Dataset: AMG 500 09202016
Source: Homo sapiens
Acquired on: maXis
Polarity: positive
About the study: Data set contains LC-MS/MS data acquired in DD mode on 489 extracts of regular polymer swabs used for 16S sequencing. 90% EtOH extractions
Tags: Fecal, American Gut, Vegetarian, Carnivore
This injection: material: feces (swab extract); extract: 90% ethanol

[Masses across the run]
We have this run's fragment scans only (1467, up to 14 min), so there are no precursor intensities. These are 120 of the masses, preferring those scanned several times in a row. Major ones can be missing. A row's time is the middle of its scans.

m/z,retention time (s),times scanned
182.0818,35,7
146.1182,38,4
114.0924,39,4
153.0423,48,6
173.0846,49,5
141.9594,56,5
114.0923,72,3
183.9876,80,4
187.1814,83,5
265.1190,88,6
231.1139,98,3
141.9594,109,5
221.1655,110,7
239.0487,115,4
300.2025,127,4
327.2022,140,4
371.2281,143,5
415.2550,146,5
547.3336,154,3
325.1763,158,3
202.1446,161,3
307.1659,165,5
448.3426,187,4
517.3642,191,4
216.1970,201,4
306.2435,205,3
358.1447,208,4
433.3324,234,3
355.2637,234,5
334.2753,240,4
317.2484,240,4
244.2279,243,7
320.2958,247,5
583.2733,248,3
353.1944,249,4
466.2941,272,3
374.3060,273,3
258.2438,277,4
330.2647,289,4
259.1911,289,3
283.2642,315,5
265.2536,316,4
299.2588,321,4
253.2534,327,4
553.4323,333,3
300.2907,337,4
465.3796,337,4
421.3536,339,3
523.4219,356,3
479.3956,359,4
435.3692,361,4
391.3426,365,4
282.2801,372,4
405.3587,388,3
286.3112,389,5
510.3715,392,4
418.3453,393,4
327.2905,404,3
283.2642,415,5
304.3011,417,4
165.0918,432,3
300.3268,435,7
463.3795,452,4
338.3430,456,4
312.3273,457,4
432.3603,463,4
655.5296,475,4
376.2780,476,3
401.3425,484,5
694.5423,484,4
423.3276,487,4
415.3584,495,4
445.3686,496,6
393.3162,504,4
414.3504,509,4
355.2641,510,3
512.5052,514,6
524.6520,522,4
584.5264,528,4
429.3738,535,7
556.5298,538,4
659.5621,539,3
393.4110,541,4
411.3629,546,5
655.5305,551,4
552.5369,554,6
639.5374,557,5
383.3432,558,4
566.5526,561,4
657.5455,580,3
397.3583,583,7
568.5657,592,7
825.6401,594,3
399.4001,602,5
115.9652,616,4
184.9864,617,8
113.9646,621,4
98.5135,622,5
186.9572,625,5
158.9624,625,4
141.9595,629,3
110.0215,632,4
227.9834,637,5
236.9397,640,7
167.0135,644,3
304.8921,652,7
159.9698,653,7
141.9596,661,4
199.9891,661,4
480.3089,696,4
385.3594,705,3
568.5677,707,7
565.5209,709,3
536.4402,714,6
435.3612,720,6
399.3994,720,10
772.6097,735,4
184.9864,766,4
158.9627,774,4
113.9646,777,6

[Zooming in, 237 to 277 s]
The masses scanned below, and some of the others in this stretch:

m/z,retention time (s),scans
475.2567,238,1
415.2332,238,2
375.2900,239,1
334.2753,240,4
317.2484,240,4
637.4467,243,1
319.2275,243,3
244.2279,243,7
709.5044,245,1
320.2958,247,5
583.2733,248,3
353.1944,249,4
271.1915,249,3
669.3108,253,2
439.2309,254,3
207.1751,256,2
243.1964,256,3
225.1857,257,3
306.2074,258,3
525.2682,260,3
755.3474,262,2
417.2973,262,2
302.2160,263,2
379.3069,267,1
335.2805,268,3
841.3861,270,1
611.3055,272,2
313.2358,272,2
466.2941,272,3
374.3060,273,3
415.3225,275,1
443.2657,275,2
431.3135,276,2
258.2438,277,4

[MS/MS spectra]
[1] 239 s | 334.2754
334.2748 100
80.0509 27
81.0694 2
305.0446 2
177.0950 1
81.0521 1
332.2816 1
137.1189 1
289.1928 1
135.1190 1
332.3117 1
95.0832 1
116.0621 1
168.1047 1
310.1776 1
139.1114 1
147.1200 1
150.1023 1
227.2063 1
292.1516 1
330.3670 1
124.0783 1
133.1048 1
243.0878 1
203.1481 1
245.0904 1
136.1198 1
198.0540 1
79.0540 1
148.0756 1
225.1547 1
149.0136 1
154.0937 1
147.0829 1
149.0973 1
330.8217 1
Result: Ion formula probably C21H36NO2+. (p = 0.57).
Annotated peaks: 334.2748: precursor | 81.0694: C6H9+ | 80.0509: C5H6N+

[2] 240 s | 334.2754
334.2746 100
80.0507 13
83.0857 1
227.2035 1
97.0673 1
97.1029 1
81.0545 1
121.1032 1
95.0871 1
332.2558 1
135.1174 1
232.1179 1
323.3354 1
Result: The ion is C21H36NO2+. This scan alone may not settle the call. (p = 0.92).
Annotated peaks: 334.2746: precursor | 135.1174: C10H15+ | 95.0871: C7H11+ | 83.0857: C6H11+ | 80.0507: C5H6N+

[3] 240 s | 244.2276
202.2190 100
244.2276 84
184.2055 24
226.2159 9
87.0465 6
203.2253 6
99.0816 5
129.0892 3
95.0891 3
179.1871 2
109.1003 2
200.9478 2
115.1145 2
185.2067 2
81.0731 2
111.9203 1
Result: The ion is C14H30NO2+. This scan alone may not settle the call.

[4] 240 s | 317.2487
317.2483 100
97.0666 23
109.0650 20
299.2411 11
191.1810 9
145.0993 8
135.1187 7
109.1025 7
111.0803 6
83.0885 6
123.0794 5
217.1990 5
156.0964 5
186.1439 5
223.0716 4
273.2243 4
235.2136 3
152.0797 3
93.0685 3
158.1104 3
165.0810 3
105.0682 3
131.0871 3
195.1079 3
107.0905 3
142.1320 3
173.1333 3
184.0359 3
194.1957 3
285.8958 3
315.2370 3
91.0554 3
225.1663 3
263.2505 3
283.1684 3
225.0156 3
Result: The ion is C21H33O2+.

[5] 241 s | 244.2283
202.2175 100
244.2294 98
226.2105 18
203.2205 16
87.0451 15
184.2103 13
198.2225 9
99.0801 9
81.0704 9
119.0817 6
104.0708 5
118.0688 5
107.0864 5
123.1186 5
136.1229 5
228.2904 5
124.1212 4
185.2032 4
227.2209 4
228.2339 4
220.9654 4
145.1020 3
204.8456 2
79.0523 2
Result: Ion formula probably C14H30NO2+. (p = 0.79).
Annotated peaks: 244.2294: precursor | 202.2175: C12H28NO+ loss of C2H2O | 198.2225: C13H28N+ loss of CH2O2 | 107.0864: C8H11+ | 104.0708: C4H10NO2+ | 99.0801: C6H11O+ | 87.0451: C4H7O2+ | 81.0704: C6H9+
Chance of each structure for C14H29NO2 [M+H]+: 4% 10-(dimethylamino)decyl acetate, CC(=O)OCCCCCCCCCCN(C)C | 3% N-dodecyl-N-hydroxyacetamide, CCCCCCCCCCCCN(O)C(C)=O | 3% CCCCCN(CCCCC)CCOC(C)=O (in silico) | 90% not listed

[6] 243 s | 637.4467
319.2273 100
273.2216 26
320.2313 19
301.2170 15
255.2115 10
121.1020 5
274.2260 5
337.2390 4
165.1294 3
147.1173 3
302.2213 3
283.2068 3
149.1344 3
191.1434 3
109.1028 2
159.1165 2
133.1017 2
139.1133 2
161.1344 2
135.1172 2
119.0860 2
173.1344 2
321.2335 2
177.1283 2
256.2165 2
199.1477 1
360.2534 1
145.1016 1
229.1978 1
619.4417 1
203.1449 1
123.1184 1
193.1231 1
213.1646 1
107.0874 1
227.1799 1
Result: The ion is C40H61O6+. (p = 1.00).
Annotated peaks: 337.2390: C20H33O4+ | 319.2273: C20H31O3+ | 301.2170: C20H29O2+ | 273.2216: C19H29O+ | 255.2115: C19H27+ | 121.1020: C9H13+

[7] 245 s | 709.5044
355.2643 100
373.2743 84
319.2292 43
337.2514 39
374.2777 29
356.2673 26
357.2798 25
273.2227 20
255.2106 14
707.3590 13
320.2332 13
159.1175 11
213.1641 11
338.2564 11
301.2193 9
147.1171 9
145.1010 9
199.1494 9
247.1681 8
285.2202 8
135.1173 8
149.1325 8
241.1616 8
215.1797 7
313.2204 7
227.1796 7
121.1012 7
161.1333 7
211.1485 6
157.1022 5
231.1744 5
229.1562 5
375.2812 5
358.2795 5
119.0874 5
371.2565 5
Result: Low-mass fragments fit 161.1333 C12H17+, 159.1175 C12H15+, 157.1022 C12H13+, 149.1325 C11H17+, 147.1171 C11H15+, 135.1173 C10H15+, 121.1012 C9H13+. No confident formula. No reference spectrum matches.

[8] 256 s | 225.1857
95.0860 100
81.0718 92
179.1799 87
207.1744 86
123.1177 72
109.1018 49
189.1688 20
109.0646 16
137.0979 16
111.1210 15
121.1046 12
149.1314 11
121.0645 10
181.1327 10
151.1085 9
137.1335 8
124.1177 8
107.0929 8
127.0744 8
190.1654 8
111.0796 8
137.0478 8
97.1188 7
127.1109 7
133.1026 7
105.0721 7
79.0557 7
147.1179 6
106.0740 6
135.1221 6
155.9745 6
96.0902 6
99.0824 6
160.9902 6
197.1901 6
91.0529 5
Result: The ion is C14H25O2+. (p = 1.00).
Annotated peaks: 207.1744: C14H23O+ loss of H2O | 197.1901: C13H25O+ loss of CO | 179.1799: C13H23+ loss of CH2O2 | 147.1179: C11H15+ | 137.1335: C10H17+ loss of C4H8O2 | 137.0979: C9H13O+ loss of C5H12O | 123.1177: C9H15+ | 109.1018: C8H13+ | 109.0646: C7H9O+ | 95.0860: C7H11+

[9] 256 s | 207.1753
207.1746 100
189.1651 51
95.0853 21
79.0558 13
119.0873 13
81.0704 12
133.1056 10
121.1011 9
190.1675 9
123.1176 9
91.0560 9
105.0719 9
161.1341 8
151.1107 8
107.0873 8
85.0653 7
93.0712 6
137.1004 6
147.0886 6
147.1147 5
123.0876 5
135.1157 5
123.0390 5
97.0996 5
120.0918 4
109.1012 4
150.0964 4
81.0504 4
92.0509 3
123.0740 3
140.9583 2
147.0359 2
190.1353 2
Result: C14H23O+; most likely C14H22O as [M+H]+. No structure assigned. This scan alone may not settle the call. (p = 0.81).
Annotated peaks: 207.1746: precursor | 189.1651: C14H21+ loss of H2O | 161.1341: C12H17+ loss of C2H6O | 123.1176: C9H15+ loss of C5H8O | 121.1011: C9H13+ loss of C5H10O | 109.1012: C8H13+ loss of C6H10O | 95.0853: C7H11+ | 93.0712: C7H9+ | 85.0653: C5H9O+ | 81.0704: C6H9+
Chance of each structure for C14H22O [M+H]+: 32% CC(=O)C(C)=CC1C(C)=CCCC1(C)C | 8% CC1CCC(O)C2=CCC3C(C21)C3(C)C | 8% 6,10,10-trimethyl-11-oxatricyclo[7.2.1.01,6]dodec-2-ene, CC1(C)OC23C=CCCC2(C)CCC1C3 | 52% not listed

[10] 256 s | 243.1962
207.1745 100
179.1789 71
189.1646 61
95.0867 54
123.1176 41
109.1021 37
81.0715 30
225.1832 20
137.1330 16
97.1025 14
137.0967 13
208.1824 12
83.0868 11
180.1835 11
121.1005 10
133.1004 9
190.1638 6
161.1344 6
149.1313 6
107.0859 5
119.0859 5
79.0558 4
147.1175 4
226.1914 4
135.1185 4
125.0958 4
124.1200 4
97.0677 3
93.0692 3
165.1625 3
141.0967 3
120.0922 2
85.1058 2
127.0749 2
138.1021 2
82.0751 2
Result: C14H27O3+; most likely C14H26O3 as [M+H]+. No structure assigned. (p = 0.98).
Annotated peaks: 207.1745: C14H23O+ loss of 2 H2O | 189.1646: C14H21+ loss of 3 H2O | 161.1344: C12H17+ | 147.1175: C11H15+ | 137.1330: C10H17+ | 123.1176: C9H15+ | 119.0859: C9H11+ | 109.1021: C8H13+ | 107.0859: C8H11+ | 97.1025: C7H13+ | 95.0867: C7H11+ | 83.0868: C6H11+

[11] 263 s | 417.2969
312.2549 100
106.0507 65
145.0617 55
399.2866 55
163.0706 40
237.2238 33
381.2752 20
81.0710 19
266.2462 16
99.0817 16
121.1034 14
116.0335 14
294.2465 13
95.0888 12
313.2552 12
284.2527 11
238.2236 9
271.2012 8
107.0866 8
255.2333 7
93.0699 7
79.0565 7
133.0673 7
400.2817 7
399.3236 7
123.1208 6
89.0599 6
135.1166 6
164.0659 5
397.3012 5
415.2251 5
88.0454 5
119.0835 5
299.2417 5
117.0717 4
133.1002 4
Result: C21H41N2O6+; most likely C21H40N2O6 as [M+H]+. No structure assigned. (p = 0.93). Class: Carboxylic acids and derivatives.
Annotated peaks: 399.2866: C21H39N2O5+ loss of H2O | 381.2752: C21H37N2O4+ loss of 2 H2O | 312.2549: C18H34NO3+ | 255.2333: C16H31O2+ | 237.2238: C16H29O+ | 145.0617: C5H9N2O3+ | 107.0866: C8H11+ | 106.0507: C3H8NO3+ | 99.0817: C6H11O+ | 93.0699: C7H9+ | 81.0710: C6H9+
Chance of each structure for C21H40N2O6 [M+H]+: 20% CCCCCCCCCCCCCC(O)CC(=O)NCC(=O)NC(CO)C(=O)O (in silico) | 4% CC(C)CCCCCCCCCCC(O)CC(=O)NCC(=O)NC(CO)C(=O)O (in silico) | 76% not listed

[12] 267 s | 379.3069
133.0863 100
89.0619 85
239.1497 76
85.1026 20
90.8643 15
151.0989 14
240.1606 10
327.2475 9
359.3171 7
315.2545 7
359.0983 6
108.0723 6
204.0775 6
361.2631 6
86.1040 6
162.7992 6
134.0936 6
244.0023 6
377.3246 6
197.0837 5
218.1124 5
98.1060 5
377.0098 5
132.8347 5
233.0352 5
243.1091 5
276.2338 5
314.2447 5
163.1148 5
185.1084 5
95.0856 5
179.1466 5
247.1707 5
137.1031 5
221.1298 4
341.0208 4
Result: C20H43O6+; most likely C20H42O6 as [M+H]+. No structure assigned. (p = 0.93). Class: Organooxygen compounds.
Annotated peaks: 315.2545: C18H35O4+ | 239.1497: C10H23O6+ | 133.0863: C6H13O3+ | 95.0856: C7H11+ | 85.1026: C6H13+
Chance of each structure for C20H42O6 [M+H]+: 38% 2-[2-[2-[2-(2-decoxyethoxy)ethoxy]ethoxy]ethoxy]ethanol, CCCCCCCCCCOCCOCCOCCOCCOCCO | 9% CC(C)CCCCCCCOCCOCCOCCOCCOCCO | 53% not listed

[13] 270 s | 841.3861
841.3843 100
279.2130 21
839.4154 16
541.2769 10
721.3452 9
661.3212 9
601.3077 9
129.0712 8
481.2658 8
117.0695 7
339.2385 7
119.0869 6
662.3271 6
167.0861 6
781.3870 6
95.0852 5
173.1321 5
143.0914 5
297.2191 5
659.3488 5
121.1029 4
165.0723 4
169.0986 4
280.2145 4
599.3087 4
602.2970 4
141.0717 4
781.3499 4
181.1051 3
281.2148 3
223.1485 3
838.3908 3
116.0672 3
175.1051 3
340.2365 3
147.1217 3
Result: Ion formula probably C39H62NaO18+. (p = 0.58).
Annotated peaks: 841.3843: precursor | 661.3212: C33H50NaO12+ | 339.2385: C16H35O7+ | 297.2191: C19H30NaO+ | 279.2130: C21H27+ | 223.1485: C17H19+ | 167.0861: C13H11+ | 129.0712: C10H9+ | 119.0869: C9H11+ | 95.0852: C7H11+

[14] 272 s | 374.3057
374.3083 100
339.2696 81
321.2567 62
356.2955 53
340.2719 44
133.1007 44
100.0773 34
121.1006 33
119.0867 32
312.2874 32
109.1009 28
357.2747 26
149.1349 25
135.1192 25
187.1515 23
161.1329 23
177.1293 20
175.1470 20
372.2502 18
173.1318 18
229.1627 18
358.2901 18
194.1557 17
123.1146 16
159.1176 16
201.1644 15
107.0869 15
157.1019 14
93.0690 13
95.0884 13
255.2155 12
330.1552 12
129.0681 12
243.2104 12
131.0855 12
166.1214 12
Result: The ion is C24H40NO2+.

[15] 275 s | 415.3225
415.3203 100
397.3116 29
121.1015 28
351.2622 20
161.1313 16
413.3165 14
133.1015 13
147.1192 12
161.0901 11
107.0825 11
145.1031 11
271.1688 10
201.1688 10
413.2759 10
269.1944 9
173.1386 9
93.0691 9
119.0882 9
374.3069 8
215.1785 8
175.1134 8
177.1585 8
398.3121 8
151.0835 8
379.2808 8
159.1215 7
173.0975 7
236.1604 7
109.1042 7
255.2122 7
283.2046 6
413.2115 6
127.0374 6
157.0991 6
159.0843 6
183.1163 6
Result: Low-mass fragments fit 133.1015 C10H13+, 121.1015 C9H13+. No confident formula. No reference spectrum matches.

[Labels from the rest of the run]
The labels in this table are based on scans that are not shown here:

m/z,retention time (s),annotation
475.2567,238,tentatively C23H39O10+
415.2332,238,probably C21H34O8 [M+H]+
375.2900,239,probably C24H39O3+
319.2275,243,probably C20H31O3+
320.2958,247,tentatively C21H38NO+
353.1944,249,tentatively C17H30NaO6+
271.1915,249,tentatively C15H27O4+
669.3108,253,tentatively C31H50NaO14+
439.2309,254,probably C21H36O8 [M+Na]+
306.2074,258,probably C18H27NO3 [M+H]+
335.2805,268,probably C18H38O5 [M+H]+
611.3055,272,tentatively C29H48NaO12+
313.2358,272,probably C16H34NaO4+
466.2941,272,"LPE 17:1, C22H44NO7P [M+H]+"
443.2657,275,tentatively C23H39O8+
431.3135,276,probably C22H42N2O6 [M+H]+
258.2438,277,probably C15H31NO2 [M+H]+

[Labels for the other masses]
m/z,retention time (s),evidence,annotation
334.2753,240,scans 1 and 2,tentatively C21H36NO2+
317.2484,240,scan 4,probably C21H33O2+
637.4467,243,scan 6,C40H61O6+
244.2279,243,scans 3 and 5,probably C14H30NO2+
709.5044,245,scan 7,unassigned
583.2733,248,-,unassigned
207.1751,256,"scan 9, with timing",probably [M+H-2H2O]+ of the molecule that gives 243.1964 (C14H26O3)
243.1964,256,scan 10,probably C14H26O3 [M+H]+
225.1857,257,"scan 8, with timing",probably [M+H-H2O]+ of the molecule that gives 243.1964 (C14H26O3)
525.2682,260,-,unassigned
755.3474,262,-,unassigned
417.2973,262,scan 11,probably C21H40N2O6 [M+H]+
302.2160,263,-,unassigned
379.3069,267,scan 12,probably C20H42O6 [M+H]+
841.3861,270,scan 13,tentatively C39H62NaO18+
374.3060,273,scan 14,probably C24H40NO2+
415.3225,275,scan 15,unassigned

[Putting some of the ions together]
- At 256 s, 3 masses probably come from one molecule, C14H26O3: 243.1964 [M+H]+, 225.1857 [M+H-H2O]+ and 207.1751 [M+H-2H2O]+.